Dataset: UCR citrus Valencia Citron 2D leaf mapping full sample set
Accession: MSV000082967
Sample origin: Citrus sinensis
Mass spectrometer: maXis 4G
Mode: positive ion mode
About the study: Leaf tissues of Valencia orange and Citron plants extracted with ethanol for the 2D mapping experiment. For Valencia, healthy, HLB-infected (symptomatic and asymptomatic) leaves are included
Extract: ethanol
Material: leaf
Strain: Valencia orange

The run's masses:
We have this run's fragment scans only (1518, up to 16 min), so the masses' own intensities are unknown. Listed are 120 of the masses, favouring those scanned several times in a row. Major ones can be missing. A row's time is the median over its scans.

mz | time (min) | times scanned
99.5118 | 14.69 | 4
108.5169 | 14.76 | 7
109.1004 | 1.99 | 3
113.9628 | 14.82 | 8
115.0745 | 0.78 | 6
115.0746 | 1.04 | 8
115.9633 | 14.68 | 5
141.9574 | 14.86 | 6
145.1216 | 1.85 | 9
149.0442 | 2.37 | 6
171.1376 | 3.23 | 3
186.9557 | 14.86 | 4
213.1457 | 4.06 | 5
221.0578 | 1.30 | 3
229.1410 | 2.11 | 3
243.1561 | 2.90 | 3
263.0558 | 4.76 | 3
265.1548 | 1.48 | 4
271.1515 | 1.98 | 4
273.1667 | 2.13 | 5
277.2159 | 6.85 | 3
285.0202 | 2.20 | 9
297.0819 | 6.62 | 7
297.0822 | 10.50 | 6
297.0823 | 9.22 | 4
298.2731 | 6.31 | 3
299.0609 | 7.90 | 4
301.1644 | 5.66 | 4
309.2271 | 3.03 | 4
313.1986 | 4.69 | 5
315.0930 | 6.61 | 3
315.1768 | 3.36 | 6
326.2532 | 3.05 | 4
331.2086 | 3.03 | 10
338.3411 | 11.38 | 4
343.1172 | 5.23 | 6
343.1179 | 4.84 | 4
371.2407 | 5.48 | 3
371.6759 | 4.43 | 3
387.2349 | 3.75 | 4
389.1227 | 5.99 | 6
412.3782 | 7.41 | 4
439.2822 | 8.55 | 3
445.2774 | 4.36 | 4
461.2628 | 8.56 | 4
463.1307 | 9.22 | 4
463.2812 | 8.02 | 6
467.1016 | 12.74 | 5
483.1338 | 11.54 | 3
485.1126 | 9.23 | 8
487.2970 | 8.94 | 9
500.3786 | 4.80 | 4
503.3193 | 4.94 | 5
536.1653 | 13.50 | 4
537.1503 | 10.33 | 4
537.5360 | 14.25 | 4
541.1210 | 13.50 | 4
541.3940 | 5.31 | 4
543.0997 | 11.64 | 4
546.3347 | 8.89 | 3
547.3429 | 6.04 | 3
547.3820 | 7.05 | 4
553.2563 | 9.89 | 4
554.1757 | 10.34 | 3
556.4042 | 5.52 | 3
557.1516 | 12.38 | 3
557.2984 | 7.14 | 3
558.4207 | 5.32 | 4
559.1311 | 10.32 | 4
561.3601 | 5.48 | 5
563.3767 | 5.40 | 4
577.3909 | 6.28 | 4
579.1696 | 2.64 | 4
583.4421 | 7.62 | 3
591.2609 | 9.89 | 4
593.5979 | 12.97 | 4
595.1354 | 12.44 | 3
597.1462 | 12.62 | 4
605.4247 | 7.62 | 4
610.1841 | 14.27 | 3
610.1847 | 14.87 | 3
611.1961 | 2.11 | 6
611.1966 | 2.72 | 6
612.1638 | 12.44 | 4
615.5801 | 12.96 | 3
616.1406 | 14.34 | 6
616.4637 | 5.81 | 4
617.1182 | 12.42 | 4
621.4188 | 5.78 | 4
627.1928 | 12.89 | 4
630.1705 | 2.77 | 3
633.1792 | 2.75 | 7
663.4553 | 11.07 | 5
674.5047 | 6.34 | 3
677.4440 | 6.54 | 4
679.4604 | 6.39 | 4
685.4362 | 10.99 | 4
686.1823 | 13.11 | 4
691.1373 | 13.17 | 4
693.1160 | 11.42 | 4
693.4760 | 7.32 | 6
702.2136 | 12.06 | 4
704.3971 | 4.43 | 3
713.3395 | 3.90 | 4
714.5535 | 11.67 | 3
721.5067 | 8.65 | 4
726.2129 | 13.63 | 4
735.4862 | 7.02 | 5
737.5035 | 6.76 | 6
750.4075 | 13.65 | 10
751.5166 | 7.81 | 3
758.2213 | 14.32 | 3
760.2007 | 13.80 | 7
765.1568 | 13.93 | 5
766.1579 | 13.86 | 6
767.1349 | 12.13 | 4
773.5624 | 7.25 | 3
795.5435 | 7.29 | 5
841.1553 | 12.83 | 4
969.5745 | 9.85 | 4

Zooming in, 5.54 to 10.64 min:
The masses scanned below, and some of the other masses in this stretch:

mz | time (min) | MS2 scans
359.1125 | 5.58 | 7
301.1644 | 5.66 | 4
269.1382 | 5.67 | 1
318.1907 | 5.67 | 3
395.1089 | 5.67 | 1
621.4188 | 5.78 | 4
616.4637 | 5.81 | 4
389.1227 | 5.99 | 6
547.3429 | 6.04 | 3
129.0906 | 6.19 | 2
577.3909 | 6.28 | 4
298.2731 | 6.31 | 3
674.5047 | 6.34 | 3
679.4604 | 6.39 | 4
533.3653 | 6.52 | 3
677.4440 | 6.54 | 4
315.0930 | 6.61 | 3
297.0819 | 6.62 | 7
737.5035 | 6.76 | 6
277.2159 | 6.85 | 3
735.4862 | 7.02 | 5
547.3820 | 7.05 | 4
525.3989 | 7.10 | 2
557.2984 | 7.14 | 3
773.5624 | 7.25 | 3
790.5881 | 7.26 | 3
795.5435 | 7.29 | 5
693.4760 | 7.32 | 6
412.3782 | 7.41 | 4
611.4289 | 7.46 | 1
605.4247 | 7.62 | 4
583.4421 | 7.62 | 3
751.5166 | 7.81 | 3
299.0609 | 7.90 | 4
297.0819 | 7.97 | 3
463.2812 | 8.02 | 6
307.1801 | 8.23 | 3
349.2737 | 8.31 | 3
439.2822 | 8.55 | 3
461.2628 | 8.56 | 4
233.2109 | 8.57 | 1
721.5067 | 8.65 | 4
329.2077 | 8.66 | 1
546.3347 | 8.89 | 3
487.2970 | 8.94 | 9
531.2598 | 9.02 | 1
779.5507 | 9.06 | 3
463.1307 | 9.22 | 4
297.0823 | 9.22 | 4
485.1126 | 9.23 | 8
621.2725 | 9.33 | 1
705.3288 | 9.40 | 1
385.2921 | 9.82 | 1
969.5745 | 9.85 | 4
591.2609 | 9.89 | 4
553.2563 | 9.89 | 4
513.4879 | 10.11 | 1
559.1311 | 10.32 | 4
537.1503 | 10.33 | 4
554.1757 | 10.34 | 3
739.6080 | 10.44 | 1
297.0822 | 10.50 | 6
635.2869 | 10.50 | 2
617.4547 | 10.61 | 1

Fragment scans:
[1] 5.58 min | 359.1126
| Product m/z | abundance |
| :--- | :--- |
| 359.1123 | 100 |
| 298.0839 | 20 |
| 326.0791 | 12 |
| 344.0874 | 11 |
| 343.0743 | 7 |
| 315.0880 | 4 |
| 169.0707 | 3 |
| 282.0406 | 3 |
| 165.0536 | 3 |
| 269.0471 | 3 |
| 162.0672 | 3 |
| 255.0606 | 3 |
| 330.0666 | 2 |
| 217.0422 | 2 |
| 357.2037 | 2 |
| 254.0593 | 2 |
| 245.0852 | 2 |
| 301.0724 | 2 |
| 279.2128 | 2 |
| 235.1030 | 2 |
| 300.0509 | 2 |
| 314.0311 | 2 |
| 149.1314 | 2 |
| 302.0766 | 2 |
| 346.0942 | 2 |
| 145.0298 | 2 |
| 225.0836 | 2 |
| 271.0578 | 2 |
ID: C19H19O7+; most likely C19H18O7 as [M+H]+. No structure assigned. Likely class: Flavonoids.
Peaks:
- 165.0536 C9H9O3+
- 271.0578 C15H11O5+ (C4H8O2 lost)
- 301.0724 C16H13O6+ (C3H6O lost)
- 315.0880 C17H15O6+ (C2H4O lost)
- 359.1123 C19H19O7+ precursor
Ranked candidates for C19H18O7 [M+H]+:
- COc1cc(OC)c2c(=O)c(O)c(-c3ccc(OC)c(OC)c3)oc2c1 0.25
- other 0.75

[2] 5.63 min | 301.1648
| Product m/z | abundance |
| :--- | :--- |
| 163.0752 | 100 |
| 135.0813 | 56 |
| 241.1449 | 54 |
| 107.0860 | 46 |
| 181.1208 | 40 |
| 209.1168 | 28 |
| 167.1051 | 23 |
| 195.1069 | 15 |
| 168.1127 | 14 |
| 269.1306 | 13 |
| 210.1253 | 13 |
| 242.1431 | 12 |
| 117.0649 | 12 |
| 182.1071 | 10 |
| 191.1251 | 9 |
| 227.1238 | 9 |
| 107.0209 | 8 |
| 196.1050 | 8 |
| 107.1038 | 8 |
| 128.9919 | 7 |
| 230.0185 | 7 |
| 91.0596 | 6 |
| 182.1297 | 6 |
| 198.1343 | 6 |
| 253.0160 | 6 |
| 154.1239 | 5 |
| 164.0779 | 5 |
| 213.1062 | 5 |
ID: C15H25O6+; most likely C15H24O6 as [M+H]+. No structure assigned.
Peaks:
- 107.0860 C8H11+
- 135.0813 C9H11O+
- 163.0752 C10H11O2+
- 167.1051 C10H15O2+
- 181.1208 C11H17O2+
- 209.1168 C12H17O3+ (C3H8O3 lost)

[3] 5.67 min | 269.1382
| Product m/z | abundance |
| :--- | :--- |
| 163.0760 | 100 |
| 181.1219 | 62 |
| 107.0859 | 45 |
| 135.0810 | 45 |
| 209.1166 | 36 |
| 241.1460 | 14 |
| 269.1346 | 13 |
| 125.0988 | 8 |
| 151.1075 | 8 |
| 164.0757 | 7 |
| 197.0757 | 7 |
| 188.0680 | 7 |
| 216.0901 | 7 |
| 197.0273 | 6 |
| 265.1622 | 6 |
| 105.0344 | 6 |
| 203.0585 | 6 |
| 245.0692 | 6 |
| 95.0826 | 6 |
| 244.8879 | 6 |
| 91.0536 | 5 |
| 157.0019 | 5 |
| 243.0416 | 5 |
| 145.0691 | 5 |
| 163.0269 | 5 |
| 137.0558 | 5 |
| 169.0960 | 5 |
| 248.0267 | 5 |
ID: Ion formula C14H21O5+; adduct and structure open.
Peaks:
- 91.0536 C7H7+
- 105.0344 C7H5O+
- 107.0859 C8H11+
- 135.0810 C9H11O+
- 163.0760 C10H11O2+
- 181.1219 C11H17O2+ (C3H4O3 lost)
- 209.1166 C12H17O3+ (C2H4O2 lost)
- 269.1346 C14H21O5+ precursor

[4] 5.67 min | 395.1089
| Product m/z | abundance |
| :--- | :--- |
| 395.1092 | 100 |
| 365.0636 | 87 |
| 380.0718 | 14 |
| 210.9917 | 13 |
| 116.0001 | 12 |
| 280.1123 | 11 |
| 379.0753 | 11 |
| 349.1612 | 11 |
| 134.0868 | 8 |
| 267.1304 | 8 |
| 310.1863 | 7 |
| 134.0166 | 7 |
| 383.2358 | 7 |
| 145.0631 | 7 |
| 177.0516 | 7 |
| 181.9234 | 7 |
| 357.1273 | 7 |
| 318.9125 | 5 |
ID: C20H20NaO7+; most likely C20H20O7 as [M+Na]+. No structure assigned. This scan alone may not settle the call.
Peaks:
- 177.0516 C8H10NaO3+
- 365.0636 C18H14NaO7+ (C2H6 lost)
- 379.0753 C19H16NaO7+ (CH4 lost)
- 395.1092 C20H20NaO7+ precursor

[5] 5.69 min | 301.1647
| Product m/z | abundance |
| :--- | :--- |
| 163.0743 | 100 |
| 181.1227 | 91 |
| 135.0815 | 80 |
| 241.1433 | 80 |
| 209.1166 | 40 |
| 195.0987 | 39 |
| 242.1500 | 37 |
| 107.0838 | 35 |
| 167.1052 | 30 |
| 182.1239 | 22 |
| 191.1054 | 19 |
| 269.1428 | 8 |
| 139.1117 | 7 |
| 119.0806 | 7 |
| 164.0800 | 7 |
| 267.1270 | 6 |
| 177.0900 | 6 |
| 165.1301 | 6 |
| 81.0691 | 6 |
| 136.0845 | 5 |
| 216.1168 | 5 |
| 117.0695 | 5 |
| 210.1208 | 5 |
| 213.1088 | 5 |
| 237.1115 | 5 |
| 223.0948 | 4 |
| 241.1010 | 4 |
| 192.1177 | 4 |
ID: C15H25O6+; most likely C15H24O6 as [M+H]+. No structure assigned.
Peaks:
- 81.0691 C6H9+
- 117.0695 C9H9+
- 139.1117 C9H15O+
- 163.0743 C10H11O2+
- 167.1052 C10H15O2+
- 181.1227 C11H17O2+
- 191.1054 C12H15O2+
- 209.1166 C12H17O3+ (C3H8O3 lost)
- 223.0948 C12H15O4+
- 237.1115 C13H17O4+
- 241.1433 C13H21O4+ (C2H4O2 lost)

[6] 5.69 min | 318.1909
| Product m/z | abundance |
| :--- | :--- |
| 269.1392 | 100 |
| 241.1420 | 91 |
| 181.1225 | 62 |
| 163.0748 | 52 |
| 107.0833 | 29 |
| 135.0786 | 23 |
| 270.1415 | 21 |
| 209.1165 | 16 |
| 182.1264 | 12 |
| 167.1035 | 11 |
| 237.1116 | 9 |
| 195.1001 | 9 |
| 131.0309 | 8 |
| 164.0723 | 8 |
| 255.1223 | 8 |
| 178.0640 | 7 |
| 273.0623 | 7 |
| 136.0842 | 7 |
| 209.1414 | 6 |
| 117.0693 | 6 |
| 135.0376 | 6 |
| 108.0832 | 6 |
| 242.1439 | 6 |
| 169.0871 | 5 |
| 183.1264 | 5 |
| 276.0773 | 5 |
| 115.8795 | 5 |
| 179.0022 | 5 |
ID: Elutes with scan 2, and the two masses fit one molecule, C15H24O6, as [M+H]+ there and [M+NH4]+ here. So this ion is probably C15H28NO6+.
Peaks:
- 117.0693 C9H9+
- 163.0748 C10H11O2+
- 181.1225 C11H17O2+
- 209.1165 C12H17O3+
- 237.1116 C13H17O4+
- 241.1420 C13H21O4+ (C2H7NO2 lost)
- 255.1223 C13H19O5+
- 269.1392 C14H21O5+

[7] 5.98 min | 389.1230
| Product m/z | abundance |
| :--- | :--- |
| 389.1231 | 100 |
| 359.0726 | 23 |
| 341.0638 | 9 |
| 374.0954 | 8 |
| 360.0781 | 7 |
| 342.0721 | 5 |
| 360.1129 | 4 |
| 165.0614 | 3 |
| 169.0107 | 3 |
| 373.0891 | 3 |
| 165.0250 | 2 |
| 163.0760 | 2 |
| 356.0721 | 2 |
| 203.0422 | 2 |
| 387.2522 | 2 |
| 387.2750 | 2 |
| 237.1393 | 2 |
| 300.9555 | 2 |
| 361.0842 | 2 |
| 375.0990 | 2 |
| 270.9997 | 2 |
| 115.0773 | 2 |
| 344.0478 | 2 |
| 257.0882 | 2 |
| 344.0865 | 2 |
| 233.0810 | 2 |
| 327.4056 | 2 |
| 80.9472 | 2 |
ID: C20H21O8+; most likely C20H20O8 as [M+H]+. No structure assigned. Likely class: Flavonoids.
Peaks:
- 163.0760 C10H11O2+
- 233.0810 C13H13O4+
- 341.0638 C18H13O7+
- 359.0726 C18H15O8+ (C2H6 lost)
- 373.0891 C19H17O8+ (CH4 lost)
- 389.1231 C20H21O8+ precursor
Ranked candidates for C20H20O8 [M+H]+:
- 5-Demethylnobiletin, COc1ccc(-c2cc(=O)c3c(O)c(OC)c(OC)c(OC)c3o2)cc1OC 0.07
- UNII-8YB4C23QVN, COc1ccc(-c2cc(=O)c3c(OC)c(OC)c(O)c(OC)c3o2)cc1OC 0.04
- 4'-hydroxy-3',5,6,7,8-pentamethoxyflavone, COc1cc(-c2cc(=O)c3c(OC)c(OC)c(OC)c(OC)c3o2)ccc1O 0.03
- other 0.86

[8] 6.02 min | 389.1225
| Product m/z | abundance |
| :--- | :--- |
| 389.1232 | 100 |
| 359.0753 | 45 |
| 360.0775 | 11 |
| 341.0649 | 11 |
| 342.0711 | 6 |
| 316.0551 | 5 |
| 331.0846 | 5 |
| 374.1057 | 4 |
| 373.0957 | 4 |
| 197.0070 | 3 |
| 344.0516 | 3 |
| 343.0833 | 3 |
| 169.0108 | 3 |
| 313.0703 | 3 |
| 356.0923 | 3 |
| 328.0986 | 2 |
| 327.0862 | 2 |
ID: [M+H]+ of C20H20O8: 5-Demethylnobiletin, COc1ccc(-c2cc(=O)c3c(O)c(OC)c(OC)c(OC)c3o2)cc1OC, or an isomer much like it. Likely class: Flavonoids.
Peaks:
- 197.0070 C8H5O6+
- 313.0703 C17H13O6+ (C3H8O2 lost)
- 327.0862 C18H15O6+ (C2H6O2 lost)
- 341.0649 C18H13O7+
- 359.0753 C18H15O8+ (C2H6 lost)
- 389.1232 C20H21O8+ precursor
Ranked candidates for C20H20O8 [M+H]+:
- 5-Demethylnobiletin, COc1ccc(-c2cc(=O)c3c(O)c(OC)c(OC)c(OC)c3o2)cc1OC 0.48
- UNII-8YB4C23QVN, COc1ccc(-c2cc(=O)c3c(OC)c(OC)c(O)c(OC)c3o2)cc1OC 0.07
- other 0.45

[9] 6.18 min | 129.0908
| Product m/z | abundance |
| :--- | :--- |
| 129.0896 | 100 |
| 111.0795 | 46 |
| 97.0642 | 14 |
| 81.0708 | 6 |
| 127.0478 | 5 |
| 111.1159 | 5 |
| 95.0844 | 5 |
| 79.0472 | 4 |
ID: Ion formula probably C7H13O2+.
Peaks:
- 81.0708 C6H9+ (CH4O2 lost)
- 97.0642 C6H9O+ (CH4O lost)
- 111.0795 C7H11O+ (H2O lost)
- 129.0896 C7H13O2+ precursor
Ranked candidates for C7H12O2 [M+H]+:
- CC1CCC(=O)OC1C 0.07
- 2-methoxycyclohex-2-en-1-ol, COC1=CCCCC1O 0.03
- other 0.90

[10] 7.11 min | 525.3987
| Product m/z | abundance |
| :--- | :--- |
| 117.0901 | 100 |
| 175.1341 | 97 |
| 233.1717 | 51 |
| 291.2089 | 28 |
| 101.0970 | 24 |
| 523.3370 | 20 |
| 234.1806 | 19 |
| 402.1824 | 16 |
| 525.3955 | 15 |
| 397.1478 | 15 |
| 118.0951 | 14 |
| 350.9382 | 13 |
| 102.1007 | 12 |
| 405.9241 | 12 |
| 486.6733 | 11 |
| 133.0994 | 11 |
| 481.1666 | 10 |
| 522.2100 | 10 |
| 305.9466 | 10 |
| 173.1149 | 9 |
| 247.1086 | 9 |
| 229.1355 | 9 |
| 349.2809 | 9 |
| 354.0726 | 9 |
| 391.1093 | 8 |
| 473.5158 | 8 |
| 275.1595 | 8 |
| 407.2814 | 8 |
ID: Ion formula probably C27H57O9+. This scan alone may not settle the call.

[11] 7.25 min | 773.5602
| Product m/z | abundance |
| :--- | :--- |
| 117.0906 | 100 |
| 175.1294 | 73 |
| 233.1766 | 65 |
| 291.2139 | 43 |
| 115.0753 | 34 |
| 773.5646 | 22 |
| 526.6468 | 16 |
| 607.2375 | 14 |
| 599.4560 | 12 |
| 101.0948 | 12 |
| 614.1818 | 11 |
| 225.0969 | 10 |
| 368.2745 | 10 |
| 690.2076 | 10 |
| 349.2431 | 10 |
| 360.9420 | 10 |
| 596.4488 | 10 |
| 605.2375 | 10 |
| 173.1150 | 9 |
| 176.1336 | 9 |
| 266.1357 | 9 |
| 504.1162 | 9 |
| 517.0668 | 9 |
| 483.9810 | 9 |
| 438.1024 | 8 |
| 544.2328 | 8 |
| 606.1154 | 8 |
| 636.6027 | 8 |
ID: C39H81O14+; most likely C39H80O14 as [M+H]+. No structure assigned.

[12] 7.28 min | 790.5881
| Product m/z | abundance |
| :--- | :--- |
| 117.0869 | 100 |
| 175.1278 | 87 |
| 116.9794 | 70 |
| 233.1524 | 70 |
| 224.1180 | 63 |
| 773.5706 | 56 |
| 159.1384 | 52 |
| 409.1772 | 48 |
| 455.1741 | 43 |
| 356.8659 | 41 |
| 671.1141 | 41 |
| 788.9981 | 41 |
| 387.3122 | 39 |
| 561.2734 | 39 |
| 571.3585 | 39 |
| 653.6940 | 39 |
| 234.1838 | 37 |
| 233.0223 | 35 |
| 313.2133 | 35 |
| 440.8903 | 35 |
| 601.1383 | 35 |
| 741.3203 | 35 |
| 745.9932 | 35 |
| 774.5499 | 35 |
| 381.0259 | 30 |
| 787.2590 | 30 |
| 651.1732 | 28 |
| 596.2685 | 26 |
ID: Comes out with scan 11, and the two masses fit one molecule, C39H80O14, as [M+H]+ there and [M+NH4]+ here. So this ion is probably C39H84NO14+.

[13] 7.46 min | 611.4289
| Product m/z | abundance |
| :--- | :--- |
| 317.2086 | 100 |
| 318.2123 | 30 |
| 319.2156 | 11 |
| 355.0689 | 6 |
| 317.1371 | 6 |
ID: Ion formula probably C36H60NaO6+.

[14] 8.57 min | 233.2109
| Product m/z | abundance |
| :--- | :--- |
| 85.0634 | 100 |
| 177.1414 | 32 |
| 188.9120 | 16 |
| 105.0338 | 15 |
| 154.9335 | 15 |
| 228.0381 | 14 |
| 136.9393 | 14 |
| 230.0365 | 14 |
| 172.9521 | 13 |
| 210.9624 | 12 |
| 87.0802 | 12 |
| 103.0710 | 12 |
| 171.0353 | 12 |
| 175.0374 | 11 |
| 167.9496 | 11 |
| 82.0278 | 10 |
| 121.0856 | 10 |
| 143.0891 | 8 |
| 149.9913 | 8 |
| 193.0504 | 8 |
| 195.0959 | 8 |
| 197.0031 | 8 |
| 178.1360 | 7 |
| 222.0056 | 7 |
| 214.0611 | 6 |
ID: Ion formula probably C13H29O3+. Much of the strong signal is not assigned to this ion.

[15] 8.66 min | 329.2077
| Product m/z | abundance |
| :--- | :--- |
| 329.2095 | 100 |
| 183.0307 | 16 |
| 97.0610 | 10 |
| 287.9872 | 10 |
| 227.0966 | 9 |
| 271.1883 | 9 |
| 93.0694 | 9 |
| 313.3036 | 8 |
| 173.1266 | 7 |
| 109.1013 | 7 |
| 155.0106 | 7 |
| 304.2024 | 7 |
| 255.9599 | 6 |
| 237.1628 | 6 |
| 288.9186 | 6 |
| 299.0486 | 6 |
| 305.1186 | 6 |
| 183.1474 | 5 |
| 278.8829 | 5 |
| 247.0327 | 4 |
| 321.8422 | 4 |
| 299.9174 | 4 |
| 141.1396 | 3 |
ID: By mass alone: 141.1396 C8H17N2+, 109.1013 C8H13+, 93.0694 C7H9+. No formula scored well. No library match.

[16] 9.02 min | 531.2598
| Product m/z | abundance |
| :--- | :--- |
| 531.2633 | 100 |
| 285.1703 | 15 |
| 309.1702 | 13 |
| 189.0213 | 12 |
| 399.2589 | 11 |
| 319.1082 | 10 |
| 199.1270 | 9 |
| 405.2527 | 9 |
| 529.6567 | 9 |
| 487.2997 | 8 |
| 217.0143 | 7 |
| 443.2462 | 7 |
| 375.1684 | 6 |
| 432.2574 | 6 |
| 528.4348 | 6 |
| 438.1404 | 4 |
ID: Level 4: C33H33F3N2O | [M+H]+.
Peaks:
- 199.1270 C12H17F2+
- 319.1082 C24H15O+
- 531.2633 C33H34F3N2O+ precursor

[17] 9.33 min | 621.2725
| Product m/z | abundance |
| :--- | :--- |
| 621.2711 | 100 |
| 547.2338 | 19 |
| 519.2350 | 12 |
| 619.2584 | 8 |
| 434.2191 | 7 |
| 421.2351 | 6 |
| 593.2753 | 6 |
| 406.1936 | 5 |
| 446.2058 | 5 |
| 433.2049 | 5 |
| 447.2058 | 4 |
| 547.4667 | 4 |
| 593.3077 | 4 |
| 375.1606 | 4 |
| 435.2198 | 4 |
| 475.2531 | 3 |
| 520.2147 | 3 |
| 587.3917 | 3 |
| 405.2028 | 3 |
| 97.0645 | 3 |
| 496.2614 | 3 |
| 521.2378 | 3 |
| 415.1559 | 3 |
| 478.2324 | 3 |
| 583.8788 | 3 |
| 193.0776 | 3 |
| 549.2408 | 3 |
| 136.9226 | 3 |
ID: Mass differences fit CO to 593.2753. No formula scored well. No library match.

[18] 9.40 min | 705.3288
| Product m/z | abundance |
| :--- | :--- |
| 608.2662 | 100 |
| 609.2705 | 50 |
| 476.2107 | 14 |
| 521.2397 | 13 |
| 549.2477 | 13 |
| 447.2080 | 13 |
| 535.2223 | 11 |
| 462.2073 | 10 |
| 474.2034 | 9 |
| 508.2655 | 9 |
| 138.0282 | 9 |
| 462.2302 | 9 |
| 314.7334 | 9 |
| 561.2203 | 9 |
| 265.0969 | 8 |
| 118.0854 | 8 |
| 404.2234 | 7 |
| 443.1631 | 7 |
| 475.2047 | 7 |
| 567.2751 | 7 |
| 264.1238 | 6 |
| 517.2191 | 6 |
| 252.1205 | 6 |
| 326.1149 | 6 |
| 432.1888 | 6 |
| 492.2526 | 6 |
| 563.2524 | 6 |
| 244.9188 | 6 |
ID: By mass alone: 138.0282 C5H4N3O2+, 118.0854 C5H12NO2+. No formula scored well. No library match.

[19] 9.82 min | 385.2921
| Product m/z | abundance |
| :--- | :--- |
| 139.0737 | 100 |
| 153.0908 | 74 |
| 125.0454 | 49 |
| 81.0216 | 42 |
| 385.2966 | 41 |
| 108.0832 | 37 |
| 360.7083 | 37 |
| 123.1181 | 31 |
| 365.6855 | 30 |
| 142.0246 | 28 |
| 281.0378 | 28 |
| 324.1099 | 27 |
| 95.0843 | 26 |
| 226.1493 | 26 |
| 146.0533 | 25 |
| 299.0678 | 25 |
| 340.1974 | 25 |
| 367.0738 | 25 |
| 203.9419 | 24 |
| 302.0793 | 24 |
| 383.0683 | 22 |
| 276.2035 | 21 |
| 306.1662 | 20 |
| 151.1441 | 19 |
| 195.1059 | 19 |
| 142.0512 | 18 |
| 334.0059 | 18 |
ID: Ion formula probably C22H41O5+. This ion alone may not settle the call. Much of the strong signal is not assigned to this ion.

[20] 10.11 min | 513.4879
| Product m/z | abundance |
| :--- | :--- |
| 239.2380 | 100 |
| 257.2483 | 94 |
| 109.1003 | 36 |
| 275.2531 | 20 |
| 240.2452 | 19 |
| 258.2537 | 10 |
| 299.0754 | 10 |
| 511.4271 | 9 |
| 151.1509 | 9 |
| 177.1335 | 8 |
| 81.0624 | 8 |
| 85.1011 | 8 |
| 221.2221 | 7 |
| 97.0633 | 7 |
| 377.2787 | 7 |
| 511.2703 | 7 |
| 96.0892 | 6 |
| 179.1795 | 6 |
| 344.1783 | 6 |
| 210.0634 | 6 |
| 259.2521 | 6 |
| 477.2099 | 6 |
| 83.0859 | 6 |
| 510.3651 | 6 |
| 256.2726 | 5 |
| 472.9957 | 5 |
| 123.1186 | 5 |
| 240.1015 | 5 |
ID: Ion formula C32H65O4+; adduct and structure open.
Peaks:
- 83.0859 C6H11+
- 85.1011 C6H13+
- 97.0633 C6H9O+
- 109.1003 C8H13+
- 179.1795 C13H23+
- 239.2380 C16H31O+
- 257.2483 C16H33O2+

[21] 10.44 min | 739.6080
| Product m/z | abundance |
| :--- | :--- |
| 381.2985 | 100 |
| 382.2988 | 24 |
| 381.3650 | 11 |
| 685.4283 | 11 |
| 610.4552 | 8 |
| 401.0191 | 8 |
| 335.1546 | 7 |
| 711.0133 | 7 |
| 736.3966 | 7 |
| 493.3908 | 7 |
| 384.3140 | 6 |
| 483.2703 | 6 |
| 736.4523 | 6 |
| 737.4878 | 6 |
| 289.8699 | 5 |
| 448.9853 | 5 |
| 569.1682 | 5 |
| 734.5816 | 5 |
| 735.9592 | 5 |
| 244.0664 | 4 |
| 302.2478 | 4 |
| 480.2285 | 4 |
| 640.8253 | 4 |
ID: Ion formula probably C42H84NaO8+. This ion alone may not settle the call.

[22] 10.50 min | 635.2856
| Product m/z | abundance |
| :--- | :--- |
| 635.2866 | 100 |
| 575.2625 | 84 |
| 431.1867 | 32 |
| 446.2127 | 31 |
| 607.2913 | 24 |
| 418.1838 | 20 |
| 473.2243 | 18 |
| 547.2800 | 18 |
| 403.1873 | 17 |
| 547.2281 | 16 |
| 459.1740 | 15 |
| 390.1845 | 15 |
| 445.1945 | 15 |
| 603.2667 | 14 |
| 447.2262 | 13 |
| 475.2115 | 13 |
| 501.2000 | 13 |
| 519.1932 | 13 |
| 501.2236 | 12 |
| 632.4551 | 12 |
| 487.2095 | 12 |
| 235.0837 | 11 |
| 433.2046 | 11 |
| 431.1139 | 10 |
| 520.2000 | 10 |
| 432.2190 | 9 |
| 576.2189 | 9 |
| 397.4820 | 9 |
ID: Mass differences fit CO to 607.2913, C2H4O2 to 575.2625. No formula scored well. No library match.

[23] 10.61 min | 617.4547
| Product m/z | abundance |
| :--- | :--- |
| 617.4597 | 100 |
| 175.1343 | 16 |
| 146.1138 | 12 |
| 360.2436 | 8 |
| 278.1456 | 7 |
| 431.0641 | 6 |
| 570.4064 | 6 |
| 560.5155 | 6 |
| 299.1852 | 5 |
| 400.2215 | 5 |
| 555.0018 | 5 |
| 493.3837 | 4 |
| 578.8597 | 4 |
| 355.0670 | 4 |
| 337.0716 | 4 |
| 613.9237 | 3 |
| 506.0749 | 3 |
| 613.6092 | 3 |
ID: Ion formula probably C32H66NaO9+. This ion alone may not settle the call.

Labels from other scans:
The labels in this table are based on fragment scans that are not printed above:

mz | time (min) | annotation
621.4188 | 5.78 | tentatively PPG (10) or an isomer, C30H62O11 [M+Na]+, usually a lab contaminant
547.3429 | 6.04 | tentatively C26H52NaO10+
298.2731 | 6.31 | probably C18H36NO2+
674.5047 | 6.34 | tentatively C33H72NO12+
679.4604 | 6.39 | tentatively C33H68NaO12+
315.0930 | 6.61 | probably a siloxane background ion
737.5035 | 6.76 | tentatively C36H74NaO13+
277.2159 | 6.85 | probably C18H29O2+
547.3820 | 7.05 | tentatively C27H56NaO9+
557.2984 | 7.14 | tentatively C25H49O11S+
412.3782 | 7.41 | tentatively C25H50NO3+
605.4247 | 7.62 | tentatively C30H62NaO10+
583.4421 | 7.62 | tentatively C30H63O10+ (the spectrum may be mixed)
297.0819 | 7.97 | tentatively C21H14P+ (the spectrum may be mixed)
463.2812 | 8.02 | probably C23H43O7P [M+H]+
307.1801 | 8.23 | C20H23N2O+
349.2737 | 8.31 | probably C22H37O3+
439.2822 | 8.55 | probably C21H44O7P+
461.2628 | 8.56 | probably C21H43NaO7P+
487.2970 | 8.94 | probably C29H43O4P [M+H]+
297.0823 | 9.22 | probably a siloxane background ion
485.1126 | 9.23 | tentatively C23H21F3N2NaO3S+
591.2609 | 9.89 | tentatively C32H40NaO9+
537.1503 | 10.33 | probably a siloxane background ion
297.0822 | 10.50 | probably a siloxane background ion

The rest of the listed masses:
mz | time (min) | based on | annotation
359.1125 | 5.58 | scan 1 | probably C19H18O7 [M+H]+
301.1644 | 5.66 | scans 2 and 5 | probably C15H24O6 [M+H]+
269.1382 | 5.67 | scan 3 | C14H21O5+
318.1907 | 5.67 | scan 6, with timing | probably [M+NH4]+ of the molecule that gives 301.1644 (C15H24O6)
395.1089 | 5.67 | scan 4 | probably C20H20O7 [M+Na]+
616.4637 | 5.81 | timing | probably [M+NH4]+ of the molecule that gives 621.4188 (tentatively PPG (10) or an isomer), usually a lab contaminant
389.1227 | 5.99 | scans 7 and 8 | 5-Demethylnobiletin or an isomer, C20H20O8 [M+H]+
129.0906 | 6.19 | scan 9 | tentatively C7H13O2+
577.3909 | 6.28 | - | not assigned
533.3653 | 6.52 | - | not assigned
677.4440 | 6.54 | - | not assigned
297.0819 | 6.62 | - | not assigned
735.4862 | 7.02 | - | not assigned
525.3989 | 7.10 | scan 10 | tentatively C27H57O9+
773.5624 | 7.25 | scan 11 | probably C39H80O14 [M+H]+
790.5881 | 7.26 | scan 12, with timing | probably [M+NH4]+ of the molecule that gives 773.5624 (C39H80O14)
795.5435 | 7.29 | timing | probably [M+Na]+ of the molecule that gives 773.5624 (C39H80O14)
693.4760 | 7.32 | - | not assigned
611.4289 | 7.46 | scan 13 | tentatively C36H60NaO6+
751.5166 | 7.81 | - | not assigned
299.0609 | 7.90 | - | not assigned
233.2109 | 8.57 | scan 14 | tentatively C13H29O3+ (the spectrum may be mixed)
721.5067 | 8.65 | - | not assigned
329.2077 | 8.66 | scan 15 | not assigned
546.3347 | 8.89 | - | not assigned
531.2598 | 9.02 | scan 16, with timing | probably C33H33F3N2O [M+H]+, though it may just be [M+2Na-H]+ of the molecule that gives 487.2970 (C29H43O4P)
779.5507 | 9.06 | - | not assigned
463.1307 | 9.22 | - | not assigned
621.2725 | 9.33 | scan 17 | not assigned
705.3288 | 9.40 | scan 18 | not assigned
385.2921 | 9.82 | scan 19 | tentatively C22H41O5+ (the spectrum may be mixed)
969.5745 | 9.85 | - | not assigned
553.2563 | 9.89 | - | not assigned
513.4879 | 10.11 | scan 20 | C32H65O4+
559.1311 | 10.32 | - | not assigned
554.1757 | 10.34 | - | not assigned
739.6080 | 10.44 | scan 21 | tentatively C42H84NaO8+
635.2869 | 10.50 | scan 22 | not assigned
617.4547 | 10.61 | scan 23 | tentatively C32H66NaO9+

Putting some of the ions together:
- At 5.66 min, 2 masses probably come from one molecule, C15H24O6: 301.1644 [M+H]+ and 318.1907 [M+NH4]+.
- At 5.78 min, 2 masses probably come from one molecule, tentatively PPG (10) or an isomer (C30H62O11), usually a lab contaminant: 621.4188 [M+Na]+ and 616.4637 [M+NH4]+.
- At 7.25 min, 3 masses probably come from one molecule, C39H80O14: 773.5624 [M+H]+, 795.5435 [M+Na]+ and 790.5881 [M+NH4]+.